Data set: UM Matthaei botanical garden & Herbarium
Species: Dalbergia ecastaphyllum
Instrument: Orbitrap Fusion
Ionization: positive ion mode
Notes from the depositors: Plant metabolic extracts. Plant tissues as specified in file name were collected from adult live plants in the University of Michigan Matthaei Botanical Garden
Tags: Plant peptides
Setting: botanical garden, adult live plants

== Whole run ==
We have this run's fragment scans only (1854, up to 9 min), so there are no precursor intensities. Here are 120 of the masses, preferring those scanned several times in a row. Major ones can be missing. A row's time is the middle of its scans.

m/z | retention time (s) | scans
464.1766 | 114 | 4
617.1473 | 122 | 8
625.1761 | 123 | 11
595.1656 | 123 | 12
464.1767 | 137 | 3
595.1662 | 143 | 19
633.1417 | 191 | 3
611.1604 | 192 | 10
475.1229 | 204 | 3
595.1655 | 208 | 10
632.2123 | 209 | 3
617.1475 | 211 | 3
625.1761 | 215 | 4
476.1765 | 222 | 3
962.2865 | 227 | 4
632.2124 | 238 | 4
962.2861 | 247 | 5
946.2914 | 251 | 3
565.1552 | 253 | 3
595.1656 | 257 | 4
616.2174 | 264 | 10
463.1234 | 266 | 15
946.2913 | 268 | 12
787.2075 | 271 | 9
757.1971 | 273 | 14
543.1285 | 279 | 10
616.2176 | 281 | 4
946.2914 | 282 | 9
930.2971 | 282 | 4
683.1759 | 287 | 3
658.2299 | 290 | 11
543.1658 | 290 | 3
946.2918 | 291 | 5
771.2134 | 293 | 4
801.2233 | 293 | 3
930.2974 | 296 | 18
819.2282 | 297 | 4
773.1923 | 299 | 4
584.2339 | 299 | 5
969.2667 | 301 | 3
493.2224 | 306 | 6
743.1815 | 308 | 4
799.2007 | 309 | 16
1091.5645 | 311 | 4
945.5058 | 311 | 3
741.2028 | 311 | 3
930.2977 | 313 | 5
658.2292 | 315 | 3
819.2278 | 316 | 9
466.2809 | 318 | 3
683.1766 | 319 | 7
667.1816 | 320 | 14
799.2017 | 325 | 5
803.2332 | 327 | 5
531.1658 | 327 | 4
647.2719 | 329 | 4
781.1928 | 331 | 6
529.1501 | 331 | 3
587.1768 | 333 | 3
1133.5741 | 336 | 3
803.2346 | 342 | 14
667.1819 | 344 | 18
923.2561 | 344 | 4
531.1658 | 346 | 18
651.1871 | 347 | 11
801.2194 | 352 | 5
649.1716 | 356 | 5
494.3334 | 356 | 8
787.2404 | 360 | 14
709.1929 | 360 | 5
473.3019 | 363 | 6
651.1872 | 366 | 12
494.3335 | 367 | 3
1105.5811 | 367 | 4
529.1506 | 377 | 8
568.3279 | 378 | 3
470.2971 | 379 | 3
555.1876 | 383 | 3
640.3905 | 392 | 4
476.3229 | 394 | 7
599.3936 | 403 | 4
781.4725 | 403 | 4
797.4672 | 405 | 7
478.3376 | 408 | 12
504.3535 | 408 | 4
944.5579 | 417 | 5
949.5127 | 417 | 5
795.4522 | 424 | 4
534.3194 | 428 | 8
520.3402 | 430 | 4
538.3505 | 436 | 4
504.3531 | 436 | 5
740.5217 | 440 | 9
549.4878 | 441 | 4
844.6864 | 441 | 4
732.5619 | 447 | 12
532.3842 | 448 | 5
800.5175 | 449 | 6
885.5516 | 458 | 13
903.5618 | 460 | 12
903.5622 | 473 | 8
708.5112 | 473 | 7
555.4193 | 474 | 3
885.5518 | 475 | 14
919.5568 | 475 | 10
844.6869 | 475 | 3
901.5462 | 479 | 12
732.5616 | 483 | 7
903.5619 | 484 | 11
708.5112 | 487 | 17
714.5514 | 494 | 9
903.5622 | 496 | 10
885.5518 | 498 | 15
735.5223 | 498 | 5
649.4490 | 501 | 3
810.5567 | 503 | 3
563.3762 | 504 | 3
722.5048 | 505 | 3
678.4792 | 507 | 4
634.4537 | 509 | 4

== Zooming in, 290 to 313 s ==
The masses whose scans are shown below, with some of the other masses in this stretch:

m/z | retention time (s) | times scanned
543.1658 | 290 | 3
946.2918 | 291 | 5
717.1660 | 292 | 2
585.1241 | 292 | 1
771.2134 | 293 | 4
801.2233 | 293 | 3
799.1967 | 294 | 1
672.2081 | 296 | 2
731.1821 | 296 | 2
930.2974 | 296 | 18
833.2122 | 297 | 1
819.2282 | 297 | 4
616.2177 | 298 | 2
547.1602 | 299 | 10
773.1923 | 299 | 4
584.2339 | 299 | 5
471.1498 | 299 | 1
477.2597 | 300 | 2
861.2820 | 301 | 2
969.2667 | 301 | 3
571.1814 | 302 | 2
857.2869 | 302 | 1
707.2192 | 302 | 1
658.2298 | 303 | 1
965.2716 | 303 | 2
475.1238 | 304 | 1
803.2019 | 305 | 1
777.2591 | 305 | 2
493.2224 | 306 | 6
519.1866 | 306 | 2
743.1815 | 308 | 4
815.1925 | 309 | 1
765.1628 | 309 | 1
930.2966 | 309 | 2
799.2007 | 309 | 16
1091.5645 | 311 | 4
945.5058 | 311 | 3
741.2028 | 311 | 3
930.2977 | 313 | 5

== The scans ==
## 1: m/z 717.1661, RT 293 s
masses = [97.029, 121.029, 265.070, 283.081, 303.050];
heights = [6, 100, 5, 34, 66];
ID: The ion is C33H33O18+. Likely class: Flavonoids.
Peaks: m/z 97.029 C5H5O2+; m/z 121.029 C7H5O2+; m/z 265.070 C13H13O6+; m/z 283.081 C13H15O7+; m/z 303.050 C15H11O7+

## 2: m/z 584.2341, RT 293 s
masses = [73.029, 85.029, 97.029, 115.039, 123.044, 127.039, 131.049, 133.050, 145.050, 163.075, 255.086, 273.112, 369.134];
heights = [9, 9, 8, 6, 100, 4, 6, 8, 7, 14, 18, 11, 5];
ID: Ion C27H38NO13+, likely [M+NH4]+ of C27H34O13; structure open.
Peaks: m/z 73.029 C3H5O2+; m/z 85.029 C4H5O2+; m/z 97.029 C5H5O2+; m/z 115.039 C5H7O3+; m/z 123.044 C7H7O2+; m/z 127.039 C6H7O3+; m/z 131.049 C9H7O+; m/z 133.050 C5H9O4+; m/z 145.050 C6H9O4+; m/z 163.075 C10H11O2+; m/z 255.086 C12H15O6+; m/z 273.112 C16H17O4+

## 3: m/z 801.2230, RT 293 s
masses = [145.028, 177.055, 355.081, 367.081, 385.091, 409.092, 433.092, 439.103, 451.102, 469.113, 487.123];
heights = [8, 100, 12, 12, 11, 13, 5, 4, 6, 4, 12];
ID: Tentatively COc1cc(C=CC(=O)OC2C(c3c(O)c(C4OC(CO)C(O)C(O)C4O)c(O)c4c(=O)cc(-c5ccc(O)c(OC)c5)oc34)OC(CO)C(O)C2O)ccc1O or a related isomer (C38H40O19, [M+H]+). Likely class: Flavonoids.
Peaks: m/z 145.028 C9H5O2+; m/z 177.055 C10H9O3+; m/z 355.081 C19H15O7+; m/z 367.081 C20H15O7+; m/z 385.091 C20H17O8+; m/z 409.092 C22H17O8+; m/z 433.092 C24H17O8+; m/z 439.103 C23H19O9+; m/z 451.102 C24H19O9+; m/z 469.113 C24H21O10+; m/z 487.123 C24H23O11+
Chance of each structure for C38H40O19 [M+H]+: COc1cc(C=CC(=O)OC2C(c3c(O)c(C4OC(CO)C(O)C(O)C4O)c(O)c4c(=O)cc(-c5ccc(O)c(OC)c5)oc34)OC(CO)C(O)C2O)ccc1O 0.18; COc1cc(C=CC(=O)OC2C(c3c(O)c(C4OC(CO)C(O)C(O)C4O)c4oc(-c5ccc(O)c(OC)c5)cc(=O)c4c3O)OC(CO)C(O)C2O)ccc1O 0.14; something else 0.68

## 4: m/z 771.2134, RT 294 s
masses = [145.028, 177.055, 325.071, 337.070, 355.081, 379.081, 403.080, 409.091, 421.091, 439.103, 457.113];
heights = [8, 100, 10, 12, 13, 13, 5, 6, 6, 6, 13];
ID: The ion is C37H39O18+.
Peaks: m/z 145.028 C9H5O2+; m/z 177.055 C10H9O3+; m/z 325.071 C18H13O6+; m/z 337.070 C19H13O6+; m/z 355.081 C19H15O7+; m/z 379.081 C21H15O7+; m/z 403.080 C23H15O7+; m/z 409.091 C22H17O8+; m/z 421.091 C23H17O8+; m/z 439.103 C23H19O9+; m/z 457.113 C23H21O10+

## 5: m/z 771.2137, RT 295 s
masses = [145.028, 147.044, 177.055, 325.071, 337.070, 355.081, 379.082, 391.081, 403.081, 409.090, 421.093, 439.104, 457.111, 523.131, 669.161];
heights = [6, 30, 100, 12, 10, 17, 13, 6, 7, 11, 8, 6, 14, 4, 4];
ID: The ion is C37H39O18+.
Peaks: m/z 145.028 C9H5O2+; m/z 147.044 C9H7O2+; m/z 177.055 C10H9O3+; m/z 325.071 C18H13O6+; m/z 337.070 C19H13O6+; m/z 355.081 C19H15O7+; m/z 379.082 C21H15O7+; m/z 391.081 C22H15O7+; m/z 403.081 C23H15O7+; m/z 439.104 C23H19O9+; m/z 669.161 C36H29O13+

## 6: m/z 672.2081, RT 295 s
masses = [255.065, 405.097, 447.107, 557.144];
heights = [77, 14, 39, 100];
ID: Tentative composition C36H34NO12+. Another ion of the same compound would help confirm this.
Peaks: m/z 255.065 C15H11O4+; m/z 405.097 C23H17O7+; m/z 447.107 C25H19O8+; m/z 557.144 C31H25O10+

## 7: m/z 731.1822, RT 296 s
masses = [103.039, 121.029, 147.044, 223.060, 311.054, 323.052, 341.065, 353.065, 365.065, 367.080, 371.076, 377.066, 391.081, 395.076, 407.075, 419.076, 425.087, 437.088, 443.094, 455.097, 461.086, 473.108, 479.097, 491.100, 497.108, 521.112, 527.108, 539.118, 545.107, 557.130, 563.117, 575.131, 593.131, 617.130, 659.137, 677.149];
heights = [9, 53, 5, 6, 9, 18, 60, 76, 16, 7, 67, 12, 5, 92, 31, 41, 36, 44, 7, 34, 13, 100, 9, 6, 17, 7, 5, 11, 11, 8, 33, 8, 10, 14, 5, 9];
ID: Ion C34H35O18+, likely [M+H]+ of C34H34O18; structure open. Likely class: Flavonoids.
Peaks: m/z 103.039 C4H7O3+; m/z 121.029 C7H5O2+; m/z 147.044 C9H7O2+; m/z 223.060 C11H11O5+; m/z 311.054 C17H11O6+; m/z 341.065 C18H13O7+; m/z 353.065 C19H13O7+; m/z 365.065 C20H13O7+; m/z 371.076 C19H15O8+; m/z 377.066 C21H13O7+; m/z 391.081 C22H15O7+; m/z 395.076 C21H15O8+; m/z 407.075 C22H15O8+; m/z 419.076 C23H15O8+; m/z 425.087 C22H17O9+; m/z 437.088 C23H17O9+; m/z 455.097 C23H19O10+; m/z 461.086 C25H17O9+; m/z 473.108 C23H21O11+; m/z 479.097 C25H19O10+; m/z 497.108 C25H21O11+; m/z 521.112 C20H25O16+; m/z 539.118 C27H23O12+; m/z 557.130 C27H25O13+; m/z 617.130 C32H25O13+; m/z 677.149 C34H29O15+

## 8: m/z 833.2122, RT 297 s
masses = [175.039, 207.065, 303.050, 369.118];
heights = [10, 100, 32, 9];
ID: Tentatively Quercetin 3-(6'''-sinapylglucosyl)(1->2)-galactoside, COc1cc(C=CC(=O)OCC2OC(OC3C(Oc4c(-c5ccc(O)c(O)c5)oc5cc(O)cc(O)c5c4=O)OC(CO)C(O)C3O)C(O)C(O)C2O)cc(OC)c1O or a related isomer (C38H40O21, [M+H]+). Likely class: Flavonoids.
Peaks: m/z 175.039 C10H7O3+; m/z 207.065 C11H11O4+; m/z 303.050 C15H11O7+; m/z 369.118 C17H21O9+
Chance of each structure for C38H40O21 [M+H]+: Quercetin 3-(6'''-sinapylglucosyl)(1->2)-galactoside, COc1cc(C=CC(=O)OCC2OC(OC3C(Oc4c(-c5ccc(O)c(O)c5)oc5cc(O)cc(O)c5c4=O)OC(CO)C(O)C3O)C(O)C(O)C2O)cc(OC)c1O 0.22; COc1cc(C=CC(=O)OC2C(OC3C(Oc4c(-c5ccc(O)c(O)c5)oc5cc(O)cc(O)c5c4=O)OC(CO)C(O)C3O)OC(CO)C(O)C2O)cc(OC)c1O (in silico) 0.04; COc1cc(C=CC(=O)OCC2OC(Oc3c(-c4ccc(O)c(O)c4)oc4cc(O)cc(O)c4c3=O)C(OC3OC(CO)C(O)C(O)C3O)C(O)C2O)cc(OC)c1O (in silico) 0.04; something else 0.70

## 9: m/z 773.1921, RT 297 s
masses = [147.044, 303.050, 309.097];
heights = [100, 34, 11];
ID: The ion is C36H37O19+. Likely class: Flavonoids.
Peaks: m/z 147.044 C9H7O2+; m/z 303.050 C15H11O7+; m/z 309.097 C15H17O7+

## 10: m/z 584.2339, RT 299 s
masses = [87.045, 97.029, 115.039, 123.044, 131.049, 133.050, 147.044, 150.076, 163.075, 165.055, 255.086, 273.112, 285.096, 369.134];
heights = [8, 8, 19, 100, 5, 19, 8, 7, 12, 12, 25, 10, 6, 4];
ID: Ion C27H38NO13+, likely [M+NH4]+ of C27H34O13; structure open.
Peaks: m/z 87.045 C4H7O2+; m/z 97.029 C5H5O2+; m/z 115.039 C5H7O3+; m/z 123.044 C7H7O2+; m/z 131.049 C9H7O+; m/z 133.050 C5H9O4+; m/z 147.044 C9H7O2+; m/z 150.076 C5H12NO4+; m/z 163.075 C10H11O2+; m/z 165.055 C9H9O3+; m/z 255.086 C12H15O6+; m/z 273.112 C16H17O4+; m/z 285.096 C13H17O7+

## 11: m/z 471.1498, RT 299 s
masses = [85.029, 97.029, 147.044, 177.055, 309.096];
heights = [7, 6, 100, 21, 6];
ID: The ion is C21H27O12+. Likely class: Cinnamic acids and derivatives.
Peaks: m/z 85.029 C4H5O2+; m/z 97.029 C5H5O2+; m/z 147.044 C9H7O2+; m/z 177.055 C10H9O3+; m/z 309.096 C15H17O7+
Chance of each structure for C21H28O13 [M+H-H2O]+: O=C(C=Cc1ccc(O)cc1)OCC1OC(O)C(OC2OC(CO)C(O)C(O)C2O)C(O)C1O 0.13; O=C(C=Cc1ccc(O)cc1)OC1C(CO)OC(O)C(O)C1OC1OC(CO)C(O)C(O)C1O 0.07; O=C(C=Cc1ccc(O)cc1)OC1C(CO)OC(CO)(OC2OC(CO)C(O)C(O)C2O)C1O (in silico) 0.05; something else 0.75

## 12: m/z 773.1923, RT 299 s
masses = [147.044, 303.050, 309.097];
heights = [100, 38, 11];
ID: The ion is C36H37O19+. Likely class: Flavonoids.
Peaks: m/z 147.044 C9H7O2+; m/z 303.050 C15H11O7+; m/z 309.097 C15H17O7+

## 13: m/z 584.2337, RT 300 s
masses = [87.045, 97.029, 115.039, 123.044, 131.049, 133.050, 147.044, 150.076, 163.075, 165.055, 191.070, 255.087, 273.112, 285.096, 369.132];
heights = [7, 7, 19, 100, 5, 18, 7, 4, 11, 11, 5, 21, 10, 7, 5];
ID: Ion C27H38NO13+, likely [M+NH4]+ of C27H34O13; structure open.
Peaks: m/z 87.045 C4H7O2+; m/z 97.029 C5H5O2+; m/z 115.039 C5H7O3+; m/z 123.044 C7H7O2+; m/z 131.049 C9H7O+; m/z 133.050 C5H9O4+; m/z 147.044 C9H7O2+; m/z 150.076 C5H12NO4+; m/z 163.075 C10H11O2+; m/z 165.055 C9H9O3+; m/z 191.070 C11H11O3+; m/z 255.087 C12H15O6+; m/z 273.112 C16H17O4+; m/z 285.096 C13H17O7+

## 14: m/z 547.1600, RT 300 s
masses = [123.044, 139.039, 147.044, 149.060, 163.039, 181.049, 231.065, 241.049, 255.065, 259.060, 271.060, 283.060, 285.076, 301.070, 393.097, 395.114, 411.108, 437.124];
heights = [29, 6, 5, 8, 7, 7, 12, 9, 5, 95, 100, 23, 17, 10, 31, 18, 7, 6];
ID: Ion C30H27O10+, likely [M+H]+ of C30H26O10; structure open. Likely class: Flavonoids.
Peaks: m/z 123.044 C7H7O2+; m/z 139.039 C7H7O3+; m/z 147.044 C9H7O2+; m/z 149.060 C9H9O2+; m/z 163.039 C9H7O3+; m/z 181.049 C9H9O4+; m/z 231.065 C13H11O4+; m/z 241.049 C14H9O4+; m/z 255.065 C15H11O4+; m/z 259.060 C14H11O5+; m/z 271.060 C15H11O5+; m/z 283.060 C16H11O5+; m/z 285.076 C16H13O5+; m/z 301.070 C16H13O6+; m/z 393.097 C22H17O7+; m/z 395.114 C22H19O7+; m/z 411.108 C22H19O8+; m/z 437.124 C24H21O8+

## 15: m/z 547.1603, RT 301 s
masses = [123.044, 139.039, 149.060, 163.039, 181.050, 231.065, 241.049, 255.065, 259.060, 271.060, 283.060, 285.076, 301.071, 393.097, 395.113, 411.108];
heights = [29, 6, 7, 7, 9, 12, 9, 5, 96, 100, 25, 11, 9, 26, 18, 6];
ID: Ion C30H27O10+, likely [M+H]+ of C30H26O10; structure open. Likely class: Flavonoids.
Peaks: m/z 123.044 C7H7O2+; m/z 139.039 C7H7O3+; m/z 149.060 C9H9O2+; m/z 163.039 C9H7O3+; m/z 181.050 C9H9O4+; m/z 231.065 C13H11O4+; m/z 241.049 C14H9O4+; m/z 255.065 C15H11O4+; m/z 259.060 C14H11O5+; m/z 271.060 C15H11O5+; m/z 283.060 C16H11O5+; m/z 285.076 C16H13O5+; m/z 301.071 C16H13O6+; m/z 393.097 C22H17O7+; m/z 395.113 C22H19O7+; m/z 411.108 C22H19O8+

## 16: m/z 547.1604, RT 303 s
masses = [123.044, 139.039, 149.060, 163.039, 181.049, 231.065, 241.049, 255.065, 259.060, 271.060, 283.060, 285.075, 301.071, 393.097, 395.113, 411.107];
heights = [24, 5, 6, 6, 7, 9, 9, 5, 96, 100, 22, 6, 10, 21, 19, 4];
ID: Ion C30H27O10+, likely [M+H]+ of C30H26O10; structure open. Likely class: Flavonoids.
Peaks: m/z 123.044 C7H7O2+; m/z 139.039 C7H7O3+; m/z 149.060 C9H9O2+; m/z 163.039 C9H7O3+; m/z 181.049 C9H9O4+; m/z 231.065 C13H11O4+; m/z 241.049 C14H9O4+; m/z 255.065 C15H11O4+; m/z 259.060 C14H11O5+; m/z 271.060 C15H11O5+; m/z 283.060 C16H11O5+; m/z 285.075 C16H13O5+; m/z 301.071 C16H13O6+; m/z 393.097 C22H17O7+; m/z 395.113 C22H19O7+; m/z 411.107 C22H19O8+

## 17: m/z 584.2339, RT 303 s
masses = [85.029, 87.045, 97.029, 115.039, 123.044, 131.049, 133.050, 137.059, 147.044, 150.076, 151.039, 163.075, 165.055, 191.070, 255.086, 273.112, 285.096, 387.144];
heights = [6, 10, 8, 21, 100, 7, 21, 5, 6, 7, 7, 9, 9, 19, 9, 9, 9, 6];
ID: Ion C27H38NO13+, likely [M+NH4]+ of C27H34O13; structure open.
Peaks: m/z 85.029 C4H5O2+; m/z 87.045 C4H7O2+; m/z 97.029 C5H5O2+; m/z 115.039 C5H7O3+; m/z 123.044 C7H7O2+; m/z 131.049 C9H7O+; m/z 133.050 C5H9O4+; m/z 137.059 C8H9O2+; m/z 147.044 C9H7O2+; m/z 150.076 C5H12NO4+; m/z 151.039 C8H7O3+; m/z 163.075 C10H11O2+; m/z 165.055 C9H9O3+; m/z 191.070 C11H11O3+; m/z 255.086 C12H15O6+; m/z 273.112 C16H17O4+; m/z 387.144 C21H23O7+

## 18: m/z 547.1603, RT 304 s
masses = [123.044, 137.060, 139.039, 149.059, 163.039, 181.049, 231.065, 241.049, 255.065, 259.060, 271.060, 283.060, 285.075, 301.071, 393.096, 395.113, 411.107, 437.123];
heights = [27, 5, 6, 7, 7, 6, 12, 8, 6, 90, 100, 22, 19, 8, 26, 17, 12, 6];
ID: Ion C30H27O10+, likely [M+H]+ of C30H26O10; structure open. Likely class: Flavonoids.
Peaks: m/z 123.044 C7H7O2+; m/z 137.060 C8H9O2+; m/z 139.039 C7H7O3+; m/z 149.059 C9H9O2+; m/z 163.039 C9H7O3+; m/z 181.049 C9H9O4+; m/z 231.065 C13H11O4+; m/z 241.049 C14H9O4+; m/z 255.065 C15H11O4+; m/z 259.060 C14H11O5+; m/z 271.060 C15H11O5+; m/z 283.060 C16H11O5+; m/z 285.075 C16H13O5+; m/z 301.071 C16H13O6+; m/z 393.096 C22H17O7+; m/z 395.113 C22H19O7+; m/z 411.107 C22H19O8+; m/z 437.123 C24H21O8+

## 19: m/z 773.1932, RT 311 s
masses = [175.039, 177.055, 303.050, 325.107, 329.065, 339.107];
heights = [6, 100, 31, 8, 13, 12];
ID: The ion is C36H37O19+. Likely class: Flavonoids.
Peaks: m/z 175.039 C10H7O3+; m/z 177.055 C10H9O3+; m/z 303.050 C15H11O7+; m/z 325.107 C19H17O5+; m/z 329.065 C17H13O7+; m/z 339.107 C16H19O8+

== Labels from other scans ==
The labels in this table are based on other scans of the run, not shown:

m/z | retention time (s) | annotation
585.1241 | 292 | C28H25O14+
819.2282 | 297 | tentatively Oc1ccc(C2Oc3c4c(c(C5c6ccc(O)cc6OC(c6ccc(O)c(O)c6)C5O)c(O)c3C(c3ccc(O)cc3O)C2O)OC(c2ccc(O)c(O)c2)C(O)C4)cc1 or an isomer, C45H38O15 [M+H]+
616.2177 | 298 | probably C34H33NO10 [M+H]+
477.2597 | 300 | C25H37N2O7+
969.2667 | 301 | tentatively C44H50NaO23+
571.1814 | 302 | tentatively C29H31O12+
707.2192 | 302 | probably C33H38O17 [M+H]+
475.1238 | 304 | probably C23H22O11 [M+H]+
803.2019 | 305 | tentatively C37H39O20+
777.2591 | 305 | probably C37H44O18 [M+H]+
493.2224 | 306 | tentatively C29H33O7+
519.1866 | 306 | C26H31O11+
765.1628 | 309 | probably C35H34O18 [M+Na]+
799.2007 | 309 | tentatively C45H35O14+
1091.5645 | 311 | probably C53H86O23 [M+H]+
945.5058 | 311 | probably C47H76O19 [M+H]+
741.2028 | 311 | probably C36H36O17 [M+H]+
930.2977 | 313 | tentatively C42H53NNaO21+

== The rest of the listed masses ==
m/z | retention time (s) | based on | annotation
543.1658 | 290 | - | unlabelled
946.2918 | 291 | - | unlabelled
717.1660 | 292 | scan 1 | C33H33O18+
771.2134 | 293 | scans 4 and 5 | C37H39O18+
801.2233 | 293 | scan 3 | tentatively COc1cc(C=CC(=O)OC2C(c3c(O)c(C4OC(CO)C(O)C(O)C4O)c(O)c4c(=O)cc(-c5ccc(O)c(OC)c5)oc34)OC(CO)C(O)C2O)ccc1O or an isomer, C38H40O19 [M+H]+
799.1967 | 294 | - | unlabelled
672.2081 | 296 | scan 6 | tentatively C36H34NO12+
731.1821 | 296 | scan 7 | probably C34H34O18 [M+H]+
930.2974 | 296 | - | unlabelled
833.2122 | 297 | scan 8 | tentatively Quercetin 3-(6'''-sinapylglucosyl)(1->2)-galactoside or an isomer, C38H40O21 [M+H]+
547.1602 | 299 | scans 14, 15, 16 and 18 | probably C30H26O10 [M+H]+
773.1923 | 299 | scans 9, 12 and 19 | C36H37O19+
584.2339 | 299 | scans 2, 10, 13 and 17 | probably C27H34O13 [M+NH4]+
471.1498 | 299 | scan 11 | C21H27O12+
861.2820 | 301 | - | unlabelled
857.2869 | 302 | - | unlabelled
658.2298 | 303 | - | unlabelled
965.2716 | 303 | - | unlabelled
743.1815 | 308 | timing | probably [M+H]+ of the molecule that gives 765.1628 (C35H34O18)
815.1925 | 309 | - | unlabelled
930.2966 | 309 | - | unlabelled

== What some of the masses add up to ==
- At 309 s, 2 masses probably come from one molecule, C35H34O18: 765.1628 [M+Na]+ and 743.1815 [M+H]+.